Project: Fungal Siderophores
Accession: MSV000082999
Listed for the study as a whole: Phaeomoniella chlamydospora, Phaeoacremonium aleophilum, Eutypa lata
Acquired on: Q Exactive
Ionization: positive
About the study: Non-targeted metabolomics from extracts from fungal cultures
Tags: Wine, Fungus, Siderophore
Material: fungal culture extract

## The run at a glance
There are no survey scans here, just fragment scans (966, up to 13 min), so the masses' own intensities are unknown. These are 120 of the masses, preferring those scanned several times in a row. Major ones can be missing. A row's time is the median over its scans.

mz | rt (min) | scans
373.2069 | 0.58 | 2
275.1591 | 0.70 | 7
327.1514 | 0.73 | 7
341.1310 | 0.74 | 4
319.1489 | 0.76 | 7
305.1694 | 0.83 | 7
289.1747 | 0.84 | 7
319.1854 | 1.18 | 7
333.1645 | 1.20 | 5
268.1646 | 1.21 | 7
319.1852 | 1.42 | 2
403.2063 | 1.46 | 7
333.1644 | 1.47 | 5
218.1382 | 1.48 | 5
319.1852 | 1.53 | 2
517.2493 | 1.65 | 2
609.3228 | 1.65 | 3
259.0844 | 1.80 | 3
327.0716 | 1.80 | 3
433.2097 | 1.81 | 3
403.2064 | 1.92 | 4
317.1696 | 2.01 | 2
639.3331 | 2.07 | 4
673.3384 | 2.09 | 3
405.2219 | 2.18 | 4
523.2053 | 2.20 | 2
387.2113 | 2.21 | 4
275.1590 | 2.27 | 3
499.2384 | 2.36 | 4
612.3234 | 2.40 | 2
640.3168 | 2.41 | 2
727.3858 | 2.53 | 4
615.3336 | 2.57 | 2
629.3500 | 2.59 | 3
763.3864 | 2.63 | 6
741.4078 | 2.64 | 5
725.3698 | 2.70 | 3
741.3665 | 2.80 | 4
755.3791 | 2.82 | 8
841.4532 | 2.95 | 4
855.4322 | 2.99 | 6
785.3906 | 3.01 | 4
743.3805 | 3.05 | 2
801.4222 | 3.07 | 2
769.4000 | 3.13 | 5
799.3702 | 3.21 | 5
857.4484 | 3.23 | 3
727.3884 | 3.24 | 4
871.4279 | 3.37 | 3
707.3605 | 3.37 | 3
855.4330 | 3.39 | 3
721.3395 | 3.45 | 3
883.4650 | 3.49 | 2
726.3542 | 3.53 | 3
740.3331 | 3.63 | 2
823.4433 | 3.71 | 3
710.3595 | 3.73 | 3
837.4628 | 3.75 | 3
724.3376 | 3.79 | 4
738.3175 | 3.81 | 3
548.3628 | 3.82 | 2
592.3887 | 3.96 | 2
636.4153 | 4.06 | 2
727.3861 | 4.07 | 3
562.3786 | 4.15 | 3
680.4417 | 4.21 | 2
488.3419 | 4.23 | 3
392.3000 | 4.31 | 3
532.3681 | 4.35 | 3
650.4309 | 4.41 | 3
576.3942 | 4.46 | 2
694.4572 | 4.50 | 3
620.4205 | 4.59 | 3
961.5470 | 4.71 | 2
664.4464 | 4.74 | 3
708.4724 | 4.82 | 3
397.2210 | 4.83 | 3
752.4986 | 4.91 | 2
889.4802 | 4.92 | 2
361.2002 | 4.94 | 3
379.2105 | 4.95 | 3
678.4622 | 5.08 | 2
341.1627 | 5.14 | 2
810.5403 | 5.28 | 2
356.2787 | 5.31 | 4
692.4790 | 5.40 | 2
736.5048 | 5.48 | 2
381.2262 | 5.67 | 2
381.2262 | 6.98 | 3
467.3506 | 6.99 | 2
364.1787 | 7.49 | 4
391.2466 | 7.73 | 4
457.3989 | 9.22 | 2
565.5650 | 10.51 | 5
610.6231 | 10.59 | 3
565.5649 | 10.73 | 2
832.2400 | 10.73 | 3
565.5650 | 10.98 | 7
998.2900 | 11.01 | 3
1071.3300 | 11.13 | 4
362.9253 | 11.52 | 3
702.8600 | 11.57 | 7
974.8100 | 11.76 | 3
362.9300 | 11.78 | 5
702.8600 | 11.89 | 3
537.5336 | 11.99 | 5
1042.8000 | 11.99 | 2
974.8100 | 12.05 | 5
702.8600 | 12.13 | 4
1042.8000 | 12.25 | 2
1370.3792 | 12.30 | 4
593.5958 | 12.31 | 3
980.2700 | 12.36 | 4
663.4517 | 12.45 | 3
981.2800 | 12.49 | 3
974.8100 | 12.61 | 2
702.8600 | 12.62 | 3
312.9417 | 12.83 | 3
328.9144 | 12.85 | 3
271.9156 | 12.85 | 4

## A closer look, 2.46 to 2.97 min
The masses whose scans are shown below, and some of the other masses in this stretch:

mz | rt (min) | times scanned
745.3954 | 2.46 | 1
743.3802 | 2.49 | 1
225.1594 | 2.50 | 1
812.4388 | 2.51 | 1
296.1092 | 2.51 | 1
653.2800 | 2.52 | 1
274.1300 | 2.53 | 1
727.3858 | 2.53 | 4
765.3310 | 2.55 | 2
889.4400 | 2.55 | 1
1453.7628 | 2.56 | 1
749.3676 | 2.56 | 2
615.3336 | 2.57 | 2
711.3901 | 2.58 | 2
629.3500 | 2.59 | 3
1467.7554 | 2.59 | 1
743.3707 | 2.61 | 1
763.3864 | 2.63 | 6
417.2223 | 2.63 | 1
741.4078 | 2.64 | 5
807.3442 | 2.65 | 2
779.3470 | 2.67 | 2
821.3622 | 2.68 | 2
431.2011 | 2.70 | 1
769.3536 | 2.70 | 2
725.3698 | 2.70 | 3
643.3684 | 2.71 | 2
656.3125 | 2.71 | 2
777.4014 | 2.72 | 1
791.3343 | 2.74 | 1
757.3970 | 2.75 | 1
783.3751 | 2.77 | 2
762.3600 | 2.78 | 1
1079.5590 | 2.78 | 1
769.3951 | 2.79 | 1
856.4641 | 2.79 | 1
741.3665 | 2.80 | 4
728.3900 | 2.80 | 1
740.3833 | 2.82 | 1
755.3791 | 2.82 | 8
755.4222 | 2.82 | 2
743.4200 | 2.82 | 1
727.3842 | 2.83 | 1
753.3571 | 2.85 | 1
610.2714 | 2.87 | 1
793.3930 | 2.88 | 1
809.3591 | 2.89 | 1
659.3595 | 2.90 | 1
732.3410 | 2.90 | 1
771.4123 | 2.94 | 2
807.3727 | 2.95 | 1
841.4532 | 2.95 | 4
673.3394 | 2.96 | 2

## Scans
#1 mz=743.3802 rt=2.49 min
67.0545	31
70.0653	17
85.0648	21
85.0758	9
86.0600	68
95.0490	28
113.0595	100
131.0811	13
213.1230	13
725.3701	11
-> Ion C33H55N6O13+, likely [M+H]+ of C33H54N6O13; structure open. Confidence 0.97.
Peak formulas, by exact mass:
- 67.0545 C5H7+
- 70.0653 C4H8N+
- 85.0648 C5H9O+
- 85.0758 C4H9N2+
- 86.0600 C4H8NO+
- 95.0490 C6H7O+
- 113.0595 C6H9O2+
- 131.0811 C5H11N2O2+
- 213.1230 C10H17N2O3+
- 725.3701 C33H53N6O12+

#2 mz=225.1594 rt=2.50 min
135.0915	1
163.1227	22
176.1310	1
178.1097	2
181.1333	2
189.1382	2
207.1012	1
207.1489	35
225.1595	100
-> The ion is C12H21N2O2+. Confidence 0.99.
Peak formulas, by exact mass:
- 163.1227 C10H15N2+
- 181.1333 C10H17N2O+
- 189.1382 C12H17N2+
- 207.1489 C12H19N2O+
- 225.1595 precursor

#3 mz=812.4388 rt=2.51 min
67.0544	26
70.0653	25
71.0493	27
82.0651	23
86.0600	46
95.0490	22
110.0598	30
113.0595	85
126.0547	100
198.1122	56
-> Fragments with one fitting formula: 126.0547 C6H8NO2+, 113.0595 C6H9O2+, 110.0598 C6H8NO+, 95.0490 C6H7O+, 86.0600 C4H8NO+, 82.0651 C5H8N+, 71.0493 C4H7O+, 70.0653 C4H8N+, 67.0544 C5H7+. Possible markers: 70.0653 (proline immonium).

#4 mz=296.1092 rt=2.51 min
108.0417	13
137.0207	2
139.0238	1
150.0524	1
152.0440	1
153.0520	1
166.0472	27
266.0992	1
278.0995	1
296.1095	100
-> Tentative composition C12H19NNaO6+. This ion alone may not settle the call. Confidence 0.88.
Peak formulas, by exact mass:
- 108.0417 C4H7NNaO+
- 137.0207 C5H6NaO3+
- 139.0238 C3H7O6+
- 166.0472 C6H9NNaO3+
- 266.0992 C11H17NNaO5+
- 296.1095 precursor

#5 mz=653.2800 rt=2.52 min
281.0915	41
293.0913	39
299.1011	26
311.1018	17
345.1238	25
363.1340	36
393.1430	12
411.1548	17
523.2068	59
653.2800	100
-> Formula C36H39F3N2O6 ([M+H]+), rings plus double bonds: 17. No structure assigned.
Peak formulas, by exact mass:
- 299.1011 C16H15N2O4+
- 653.2800 precursor

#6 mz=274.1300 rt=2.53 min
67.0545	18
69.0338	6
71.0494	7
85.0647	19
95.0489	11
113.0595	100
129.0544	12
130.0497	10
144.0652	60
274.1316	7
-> Fragments with one fitting formula: 144.0652 C6H10NO3+, 130.0497 C5H8NO3+, 129.0544 C6H9O3+, 113.0595 C6H9O2+, 95.0489 C6H7O+, 85.0647 C5H9O+, 71.0494 C4H7O+, 69.0338 C4H5O+, 67.0545 C5H7+.

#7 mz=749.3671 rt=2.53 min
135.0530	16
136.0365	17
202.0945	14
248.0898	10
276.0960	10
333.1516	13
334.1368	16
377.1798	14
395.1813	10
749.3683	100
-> Tentative composition C33H54N6NaO12+. Confidence 0.50.
Peak formulas, by exact mass:
- 135.0530 C5H8N2NaO+
- 136.0365 C5H7NNaO2+
- 202.0945 C9H13N3NaO+
- 248.0898 C12H11N5Na+
- 334.1368 C14H21N3NaO5+
- 749.3683 precursor

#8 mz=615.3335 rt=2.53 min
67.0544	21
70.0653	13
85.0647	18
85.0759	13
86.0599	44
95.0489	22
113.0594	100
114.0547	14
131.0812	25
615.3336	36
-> Fragments with one fitting formula: 131.0812 C5H11N2O2+, 114.0547 C5H8NO2+, 113.0594 C6H9O2+, 95.0489 C6H7O+, 86.0599 C4H8NO+, 85.0759 C4H9N2+, 85.0647 C5H9O+, 70.0653 C4H8N+, 67.0544 C5H7+. Ranked ion formulas (unconfirmed): C27H47N6O10+, score 0.31.

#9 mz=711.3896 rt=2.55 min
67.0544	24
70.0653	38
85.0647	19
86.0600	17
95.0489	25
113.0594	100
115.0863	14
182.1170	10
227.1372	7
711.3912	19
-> Level 3: related to the [M+H]+ ion of desferricoprogen B, CC(=CC(=O)N(O)CCCC(N)C(=O)OCCC(C)=CC(=O)N(O)CCCC1NC(=O)C(CCCN(O)C(=O)C=C(C)CCO)NC1=O)CCO, with -O (-15.9949 Da). That gives C33H54N6O11 ([M+H]+). Probably one oxygen fewer (a deoxy form); the site is not known. The formula is firmer than the structure.
Peak formulas, by exact mass:
- 67.0544 C5H7+
- 70.0653 C4H8N+
- 85.0647 C5H9O+
- 86.0600 C4H8NO+
- 95.0489 C6H7O+
- 113.0594 C6H9O2+
- 115.0863 C5H11N2O+
- 182.1170 C10H16NO2+
- 711.3912 precursor

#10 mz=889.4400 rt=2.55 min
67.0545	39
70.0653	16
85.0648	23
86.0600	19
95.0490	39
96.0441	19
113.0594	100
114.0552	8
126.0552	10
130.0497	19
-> Tentative composition C39H65N6O17+. Confidence 0.89.
Peak formulas, by exact mass:
- 67.0545 C5H7+
- 70.0653 C4H8N+
- 85.0648 C5H9O+
- 86.0600 C4H8NO+
- 95.0490 C6H7O+
- 96.0441 C5H6NO+
- 113.0594 C6H9O2+
- 114.0552 C5H8NO2+
- 126.0552 C6H8NO2+
- 130.0497 C5H8NO3+

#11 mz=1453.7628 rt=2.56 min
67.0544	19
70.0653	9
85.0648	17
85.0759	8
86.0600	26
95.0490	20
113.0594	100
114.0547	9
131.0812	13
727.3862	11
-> Tentatively desferricoprogen B, CC(=CC(=O)N(O)CCCC(N)C(=O)OCCC(C)=CC(=O)N(O)CCCC1N=C(O)C(CCCN(O)C(=O)C=C(C)CCO)N=C1O)CCO or a related isomer (C33H54N6O12, [2M+H]+). This ion alone may not settle the call. Confidence 0.58.
Peak formulas, by exact mass:
- 67.0544 C5H7+
- 70.0653 C4H8N+
- 85.0648 C5H9O+
- 85.0759 C4H9N2+
- 86.0600 C4H8NO+
- 95.0490 C6H7O+
- 113.0594 C6H9O2+
- 114.0547 C5H8NO2+
- 131.0812 C5H11N2O2+

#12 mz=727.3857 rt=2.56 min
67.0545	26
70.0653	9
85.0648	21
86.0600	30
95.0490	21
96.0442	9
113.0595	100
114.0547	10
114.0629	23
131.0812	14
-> Appears at about the same time as scan 11, and the two masses fit one molecule, C33H54N6O12, as [2M+H]+ there and [M+H]+ here. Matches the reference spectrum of desferricoprogen B. Formula C33H54N6O12, ion [M+H]+, structure C(CCC(N)C(=O)OCCC(C)=CC(=O)N(O)CCCC1NC(=O)C(CCCN(O)C(=O)C=C(C)CCO)NC1=O)N(O)C(=O)C=C(C)CCO.
Peak formulas, by exact mass:
- 67.0545 C5H7+
- 70.0653 C4H8N+
- 85.0648 C5H9O+
- 86.0600 C4H8NO+
- 95.0490 C6H7O+
- 96.0442 C5H6NO+
- 113.0595 C6H9O2+
- 114.0547 C5H8NO2+
- 131.0812 C5H11N2O2+

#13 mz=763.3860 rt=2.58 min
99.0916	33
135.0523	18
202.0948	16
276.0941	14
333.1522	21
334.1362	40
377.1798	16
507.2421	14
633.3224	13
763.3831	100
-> Ion C34H56N6NaO12+, likely [M+Na]+ of C34H56N6O12; structure open. This ion alone may not settle the call. Confidence 0.79.
Peak formulas, by exact mass:
- 99.0916 C5H11N2+
- 135.0523 C5H8N2NaO+
- 202.0948 C9H13N3NaO+
- 763.3831 precursor

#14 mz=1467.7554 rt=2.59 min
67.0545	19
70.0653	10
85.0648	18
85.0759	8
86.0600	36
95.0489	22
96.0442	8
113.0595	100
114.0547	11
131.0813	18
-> Fragments with one fitting formula: 131.0813 C5H11N2O2+, 114.0547 C5H8NO2+, 113.0595 C6H9O2+, 96.0442 C5H6NO+, 95.0489 C6H7O+, 86.0600 C4H8NO+, 85.0759 C4H9N2+, 85.0648 C5H9O+, 70.0653 C4H8N+, 67.0545 C5H7+.

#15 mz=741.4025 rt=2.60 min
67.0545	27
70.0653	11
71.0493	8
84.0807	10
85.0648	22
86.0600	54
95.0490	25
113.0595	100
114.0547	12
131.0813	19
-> The ion is C34H57N6O12+. Confidence 0.99. Likely class: Carboxylic acids and derivatives.
Peak formulas, by exact mass:
- 67.0545 C5H7+
- 70.0653 C4H8N+
- 71.0493 C4H7O+
- 84.0807 C5H10N+
- 85.0648 C5H9O+
- 86.0600 C4H8NO+
- 95.0490 C6H7O+
- 113.0595 C6H9O2+
- 114.0547 C5H8NO2+
- 131.0813 C5H11N2O2+

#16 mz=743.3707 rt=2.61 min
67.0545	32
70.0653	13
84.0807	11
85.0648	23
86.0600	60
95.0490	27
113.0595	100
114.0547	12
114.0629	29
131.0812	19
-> Tentative composition C33H53N6O13+. What was isolated is the M+2 isotope of that ion. Confidence 0.79.

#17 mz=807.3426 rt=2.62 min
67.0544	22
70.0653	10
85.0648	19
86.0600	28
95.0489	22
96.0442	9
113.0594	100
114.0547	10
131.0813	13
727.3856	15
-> Ion C33H55N6O15S+, likely [M+H]+ of C33H54N6O15S; structure open. Confidence 0.88.
Peak formulas, by exact mass:
- 67.0544 C5H7+
- 70.0653 C4H8N+
- 85.0648 C5H9O+
- 86.0600 C4H8NO+
- 95.0489 C6H7O+
- 96.0442 C5H6NO+
- 113.0594 C6H9O2+
- 114.0547 C5H8NO2+
- 131.0813 C5H11N2O2+
- 727.3856 C33H55N6O12+

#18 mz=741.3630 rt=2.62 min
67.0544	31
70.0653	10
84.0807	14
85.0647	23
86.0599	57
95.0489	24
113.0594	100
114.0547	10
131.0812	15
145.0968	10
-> The ion is C33H53N6O13+. Confidence 0.99. Likely class: Carboxylic acids and derivatives.
Peak formulas, by exact mass:
- 67.0544 C5H7+
- 70.0653 C4H8N+
- 84.0807 C5H10N+
- 85.0647 C5H9O+
- 86.0599 C4H8NO+
- 95.0489 C6H7O+
- 113.0594 C6H9O2+
- 114.0547 C5H8NO2+
- 131.0812 C5H11N2O2+
- 145.0968 C6H13N2O2+

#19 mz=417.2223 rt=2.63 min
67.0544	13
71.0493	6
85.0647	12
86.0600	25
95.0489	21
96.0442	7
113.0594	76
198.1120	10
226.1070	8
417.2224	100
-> Ion C19H33N2O8+, likely [M+H]+ of C19H32N2O8; structure open. Confidence 0.71.
Peak formulas, by exact mass:
- 67.0544 C5H7+
- 71.0493 C4H7O+
- 85.0647 C5H9O+
- 86.0600 C4H8NO+
- 95.0489 C6H7O+
- 96.0442 C5H6NO+
- 113.0594 C6H9O2+
- 198.1120 C10H16NO3+
- 226.1070 C11H16NO4+
- 417.2224 precursor
Ranked candidates for C19H32N2O8 [M+H]+:
- CC(=CC(=O)N(O)CCCC(C(=O)OCCC(C)=CC(=O)O)[N+](C)(C)[O-])CCO (in silico): 0.18
- other: 0.82

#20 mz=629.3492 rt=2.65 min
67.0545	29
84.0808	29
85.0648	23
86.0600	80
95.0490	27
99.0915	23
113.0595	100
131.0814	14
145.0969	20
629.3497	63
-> Ranked ion formulas (unconfirmed): C28H49N6O10+, score 0.58. If right, neutral C28H48N6O10, [M+H]+. Under C28H49N6O10+: fragments: 145.0969 C6H13N2O2+, 131.0814 C5H11N2O2+, 113.0595 C6H9O2+, 99.0915 C5H11N2+, 95.0490 C6H7O+, 86.0600 C4H8NO+, 85.0648 C5H9O+, 84.0808 C5H10N+, 67.0545 C5H7+.

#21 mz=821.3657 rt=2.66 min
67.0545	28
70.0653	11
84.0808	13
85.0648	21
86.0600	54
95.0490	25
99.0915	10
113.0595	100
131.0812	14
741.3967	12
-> Fragments with one fitting formula: 131.0812 C5H11N2O2+, 113.0595 C6H9O2+, 99.0915 C5H11N2+, 95.0490 C6H7O+, 86.0600 C4H8NO+, 85.0648 C5H9O+, 84.0808 C5H10N+, 70.0653 C4H8N+, 67.0545 C5H7+.

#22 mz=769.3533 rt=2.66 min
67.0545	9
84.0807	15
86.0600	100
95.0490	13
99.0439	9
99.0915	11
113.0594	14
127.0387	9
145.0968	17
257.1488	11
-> Fragments with one fitting formula: 145.0968 C6H13N2O2+, 127.0387 C6H7O3+, 113.0594 C6H9O2+, 99.0915 C5H11N2+, 99.0439 C5H7O2+, 95.0490 C6H7O+, 86.0600 C4H8NO+, 84.0807 C5H10N+, 67.0545 C5H7+. Possible markers: 84.0807 (lysine or pipecolate immonium).

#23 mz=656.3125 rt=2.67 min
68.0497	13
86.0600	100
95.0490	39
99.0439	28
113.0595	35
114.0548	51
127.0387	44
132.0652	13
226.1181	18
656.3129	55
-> Fragments with one fitting formula: 132.0652 C5H10NO3+, 127.0387 C6H7O3+, 114.0548 C5H8NO2+, 113.0595 C6H9O2+, 99.0439 C5H7O2+, 95.0490 C6H7O+, 86.0600 C4H8NO+, 68.0497 C4H6N+.

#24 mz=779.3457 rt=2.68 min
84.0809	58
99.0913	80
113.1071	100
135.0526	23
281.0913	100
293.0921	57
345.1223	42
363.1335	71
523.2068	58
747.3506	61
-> Fragments with one fitting formula: 113.1071 C6H13N2+, 99.0913 C5H11N2+, 84.0809 C5H10N+. Possible markers: 84.0809 (lysine or pipecolate immonium).

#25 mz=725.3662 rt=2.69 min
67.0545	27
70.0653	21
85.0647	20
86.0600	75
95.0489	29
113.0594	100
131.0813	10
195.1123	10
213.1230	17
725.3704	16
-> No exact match. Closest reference: desferricoprogen B, CC(=CC(=O)N(O)CCCC(N)C(=O)OCCC(C)=CC(=O)N(O)CCCC1NC(=O)C(CCCN(O)C(=O)C=C(C)CCO)NC1=O)CCO ([M+H]+ 727.3872), shifted by -2.0157 (-H2). Likely C33H52N6O12, observed as [M+H]+. Suggests two fewer hydrogens (one more ring or double bond). The formula is firmer than the structure.
Peak formulas, by exact mass:
- 67.0545 C5H7+
- 70.0653 C4H8N+
- 85.0647 C5H9O+
- 86.0600 C4H8NO+
- 95.0489 C6H7O+
- 113.0594 C6H9O2+
- 131.0813 C5H11N2O2+
- 725.3704 precursor

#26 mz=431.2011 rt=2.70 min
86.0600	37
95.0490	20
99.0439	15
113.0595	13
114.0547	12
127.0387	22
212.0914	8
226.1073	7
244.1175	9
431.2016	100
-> Ranked ion formulas (unconfirmed): C19H31N2O9+, score 0.68. Under C19H31N2O9+: assigned product ions: 244.1175 C11H18NO5+, 226.1073 C11H16NO4+, 212.0914 C10H14NO4+, 127.0387 C6H7O3+, 114.0547 C5H8NO2+, 113.0595 C6H9O2+, 99.0439 C5H7O2+, 95.0490 C6H7O+, 86.0600 C4H8NO+.

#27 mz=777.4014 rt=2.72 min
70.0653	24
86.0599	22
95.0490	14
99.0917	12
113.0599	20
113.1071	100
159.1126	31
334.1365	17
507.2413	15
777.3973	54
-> Fragments with one fitting formula: 159.1126 C7H15N2O2+, 113.1071 C6H13N2+, 113.0599 C6H9O2+, 99.0917 C5H11N2+, 95.0490 C6H7O+, 86.0599 C4H8NO+, 70.0653 C4H8N+. Possible markers: 70.0653 (proline immonium).

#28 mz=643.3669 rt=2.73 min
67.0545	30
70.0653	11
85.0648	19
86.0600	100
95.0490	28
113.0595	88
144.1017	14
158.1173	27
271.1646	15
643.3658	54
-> Fragments with one fitting formula: 158.1173 C8H16NO2+, 144.1017 C7H14NO2+, 113.0595 C6H9O2+, 95.0490 C6H7O+, 86.0600 C4H8NO+, 85.0648 C5H9O+, 70.0653 C4H8N+, 67.0545 C5H7+.

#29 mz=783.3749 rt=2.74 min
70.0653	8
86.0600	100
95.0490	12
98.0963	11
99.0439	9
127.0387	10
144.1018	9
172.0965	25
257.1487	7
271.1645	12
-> Tentative composition C35H55N6O14+. Confidence 0.69.
Peak formulas, by exact mass:
- 70.0653 C4H8N+
- 86.0600 C4H8NO+
- 95.0490 C6H7O+
- 98.0963 C6H12N+
- 99.0439 C5H7O2+
- 127.0387 C6H7O3+
- 144.1018 C7H14NO2+
- 172.0965 C8H14NO3+
- 257.1487 C12H21N2O4+
- 271.1645 C13H23N2O4+

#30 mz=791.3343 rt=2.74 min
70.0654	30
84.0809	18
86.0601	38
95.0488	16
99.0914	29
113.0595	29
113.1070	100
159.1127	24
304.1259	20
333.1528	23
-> Fragments with one fitting formula: 159.1127 C7H15N2O2+, 113.1070 C6H13N2+, 113.0595 C6H9O2+, 99.0914 C5H11N2+, 95.0488 C6H7O+, 86.0601 C4H8NO+, 84.0809 C5H10N+, 70.0654 C4H8N+. Possible markers: 84.0809 (lysine or pipecolate immonium), 70.0654 (proline immonium).

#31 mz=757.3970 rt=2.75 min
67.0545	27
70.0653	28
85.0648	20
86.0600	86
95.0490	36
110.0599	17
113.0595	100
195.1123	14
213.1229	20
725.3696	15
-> Tentative composition C34H57N6O13+. Confidence 0.61.
Peak formulas, by exact mass:
- 67.0545 C5H7+
- 70.0653 C4H8N+
- 85.0648 C5H9O+
- 86.0600 C4H8NO+
- 95.0490 C6H7O+
- 110.0599 C6H8NO+
- 113.0595 C6H9O2+
- 195.1123 C10H15N2O2+
- 213.1229 C10H17N2O3+
- 725.3696 C33H53N6O12+

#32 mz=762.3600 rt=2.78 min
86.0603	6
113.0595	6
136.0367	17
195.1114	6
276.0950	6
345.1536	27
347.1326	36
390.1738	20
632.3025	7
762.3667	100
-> Fragments with one fitting formula: 113.0595 C6H9O2+, 86.0603 C4H8NO+.

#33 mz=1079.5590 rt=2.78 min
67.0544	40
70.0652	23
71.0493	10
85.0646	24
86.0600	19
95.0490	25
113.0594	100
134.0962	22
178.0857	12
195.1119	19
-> Fragments with one fitting formula: 134.0962 C9H12N+, 113.0594 C6H9O2+, 95.0490 C6H7O+, 86.0600 C4H8NO+, 85.0646 C5H9O+, 71.0493 C4H7O+, 70.0652 C4H8N+, 67.0544 C5H7+. Possible markers: 70.0652 (proline immonium).

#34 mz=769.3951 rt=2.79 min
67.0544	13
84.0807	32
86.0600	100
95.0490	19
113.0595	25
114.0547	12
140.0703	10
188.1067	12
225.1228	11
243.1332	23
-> Fragments with one fitting formula: 140.0703 C7H10NO2+, 114.0547 C5H8NO2+, 113.0595 C6H9O2+, 95.0490 C6H7O+, 86.0600 C4H8NO+, 84.0807 C5H10N+, 67.0544 C5H7+. Possible markers: 84.0807 (lysine or pipecolate immonium).

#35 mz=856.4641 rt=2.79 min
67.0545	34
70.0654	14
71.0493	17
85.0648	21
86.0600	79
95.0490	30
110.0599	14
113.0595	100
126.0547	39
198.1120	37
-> Fragments with one fitting formula: 126.0547 C6H8NO2+, 113.0595 C6H9O2+, 110.0599 C6H8NO+, 95.0490 C6H7O+, 86.0600 C4H8NO+, 85.0648 C5H9O+, 71.0493 C4H7O+, 70.0654 C4H8N+, 67.0545 C5H7+.

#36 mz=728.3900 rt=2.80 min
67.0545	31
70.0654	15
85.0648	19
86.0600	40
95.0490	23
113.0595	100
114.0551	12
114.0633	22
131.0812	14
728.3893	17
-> Tentatively desferricoprogen B, CC(=CC(=O)N(O)CCCC(N)C(=O)OCCC(C)=CC(=O)N(O)CCCC1N=C(O)C(CCCN(O)C(=O)C=C(C)CCO)N=C1O)CCO or a related isomer (C33H54N6O12, [M+H]+). What was isolated is the M+1 isotope of that ion. Confidence 0.58.

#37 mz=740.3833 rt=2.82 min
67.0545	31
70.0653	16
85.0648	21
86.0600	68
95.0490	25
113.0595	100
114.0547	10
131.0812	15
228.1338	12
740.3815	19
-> Fragments with one fitting formula: 131.0812 C5H11N2O2+, 114.0547 C5H8NO2+, 113.0595 C6H9O2+, 95.0490 C6H7O+, 86.0600 C4H8NO+, 85.0648 C5H9O+, 70.0653 C4H8N+, 67.0545 C5H7+. Possible markers: 70.0653 (proline immonium).

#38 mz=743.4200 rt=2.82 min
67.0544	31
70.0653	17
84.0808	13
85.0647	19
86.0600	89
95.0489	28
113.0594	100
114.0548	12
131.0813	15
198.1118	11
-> Tentative composition C34H59N6O12+. This ion alone may not settle the call. Confidence 0.65.
Peak formulas, by exact mass:
- 67.0544 C5H7+
- 70.0653 C4H8N+
- 84.0808 C5H10N+
- 85.0647 C5H9O+
- 86.0600 C4H8NO+
- 95.0489 C6H7O+
- 113.0594 C6H9O2+
- 114.0548 C5H8NO2+
- 131.0813 C5H11N2O2+
- 198.1118 C10H16NO3+

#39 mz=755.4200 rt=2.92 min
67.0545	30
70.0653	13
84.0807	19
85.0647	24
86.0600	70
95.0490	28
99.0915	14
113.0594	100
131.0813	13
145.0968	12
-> Fragments with one fitting formula: 145.0968 C6H13N2O2+, 131.0813 C5H11N2O2+, 113.0594 C6H9O2+, 99.0915 C5H11N2+, 95.0490 C6H7O+, 86.0600 C4H8NO+, 85.0647 C5H9O+, 84.0807 C5H10N+, 70.0653 C4H8N+, 67.0545 C5H7+. Possible markers: 84.0807 (lysine or pipecolate immonium).

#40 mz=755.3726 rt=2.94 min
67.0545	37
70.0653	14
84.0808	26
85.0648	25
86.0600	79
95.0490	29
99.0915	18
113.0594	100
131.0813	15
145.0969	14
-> Fragments with one fitting formula: 145.0969 C6H13N2O2+, 131.0813 C5H11N2O2+, 113.0594 C6H9O2+, 99.0915 C5H11N2+, 95.0490 C6H7O+, 86.0600 C4H8NO+, 85.0648 C5H9O+, 84.0808 C5H10N+, 70.0653 C4H8N+, 67.0545 C5H7+. Possible markers: 84.0808 (lysine or pipecolate immonium). Ranked ion formulas (unconfirmed): C40H55N2O12+, score 0.20.

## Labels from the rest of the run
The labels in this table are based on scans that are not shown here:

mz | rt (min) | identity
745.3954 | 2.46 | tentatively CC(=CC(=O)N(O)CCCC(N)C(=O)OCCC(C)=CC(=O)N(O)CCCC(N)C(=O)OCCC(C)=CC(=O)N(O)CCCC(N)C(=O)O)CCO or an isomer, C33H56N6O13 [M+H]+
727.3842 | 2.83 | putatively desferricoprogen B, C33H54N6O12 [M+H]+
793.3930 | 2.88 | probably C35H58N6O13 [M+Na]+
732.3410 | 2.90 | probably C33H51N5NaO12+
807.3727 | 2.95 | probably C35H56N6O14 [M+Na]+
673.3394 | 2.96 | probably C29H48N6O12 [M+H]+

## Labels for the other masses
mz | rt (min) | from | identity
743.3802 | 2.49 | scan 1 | probably C33H54N6O13 [M+H]+
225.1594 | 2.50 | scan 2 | C12H21N2O2+
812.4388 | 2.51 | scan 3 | unassigned
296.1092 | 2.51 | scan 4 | tentatively C12H19NNaO6+
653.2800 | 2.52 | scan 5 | probably C36H39F3N2O6 [M+H]+
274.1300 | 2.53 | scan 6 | unassigned
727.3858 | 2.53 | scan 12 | putatively desferricoprogen B, C33H54N6O12 [M+H]+
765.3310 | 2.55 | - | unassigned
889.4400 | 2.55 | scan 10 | tentatively C39H65N6O17+
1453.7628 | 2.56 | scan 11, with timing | probably [2M+H]+ of the molecule that gives 727.3858 (putatively desferricoprogen B)
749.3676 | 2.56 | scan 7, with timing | probably [M+Na]+ of the molecule that gives 727.3858 (putatively desferricoprogen B)
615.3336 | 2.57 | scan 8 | unassigned
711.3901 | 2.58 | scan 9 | probably C33H54N6O11 [M+H]+
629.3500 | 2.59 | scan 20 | unassigned
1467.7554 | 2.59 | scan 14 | unassigned
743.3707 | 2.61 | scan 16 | perhaps an isotope peak of C33H53N6O13+
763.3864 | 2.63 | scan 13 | probably C34H56N6O12 [M+Na]+
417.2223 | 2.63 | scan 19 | probably C19H32N2O8 [M+H]+
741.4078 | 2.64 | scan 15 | C34H57N6O12+
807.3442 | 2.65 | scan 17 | probably C33H54N6O15S [M+H]+
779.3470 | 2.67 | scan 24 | unassigned
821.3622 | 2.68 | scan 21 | unassigned
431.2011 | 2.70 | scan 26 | unassigned
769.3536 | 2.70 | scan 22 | unassigned
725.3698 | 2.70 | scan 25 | probably C33H52N6O12 [M+H]+
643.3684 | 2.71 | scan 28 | unassigned
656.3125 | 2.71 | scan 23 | unassigned
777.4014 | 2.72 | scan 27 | unassigned
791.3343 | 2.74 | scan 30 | unassigned
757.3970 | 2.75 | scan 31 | tentatively C34H57N6O13+
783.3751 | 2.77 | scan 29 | tentatively C35H55N6O14+
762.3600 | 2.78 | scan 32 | unassigned
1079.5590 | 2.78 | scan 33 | unassigned
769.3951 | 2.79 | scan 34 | unassigned
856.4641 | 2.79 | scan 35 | unassigned
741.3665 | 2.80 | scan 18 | C33H53N6O13+
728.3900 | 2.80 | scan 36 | perhaps an isotope peak of C33H55N6O12+
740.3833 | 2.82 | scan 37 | unassigned
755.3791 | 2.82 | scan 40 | unassigned
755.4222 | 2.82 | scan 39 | unassigned
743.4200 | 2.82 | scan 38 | tentatively C34H59N6O12+
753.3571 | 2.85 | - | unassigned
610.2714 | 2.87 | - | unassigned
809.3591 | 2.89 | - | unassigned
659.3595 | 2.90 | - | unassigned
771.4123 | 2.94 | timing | probably [M+H]+ of the molecule that gives 793.3930 (C35H58N6O13)
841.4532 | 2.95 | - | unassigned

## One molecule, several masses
- At 2.53 min, 3 masses probably come from one molecule, putatively desferricoprogen B (C33H54N6O12): 727.3858 [M+H]+, 749.3676 [M+Na]+ and 1453.7628 [2M+H]+.
- At 2.88 min, 2 masses probably come from one molecule, C35H58N6O13: 793.3930 [M+Na]+ and 771.4123 [M+H]+.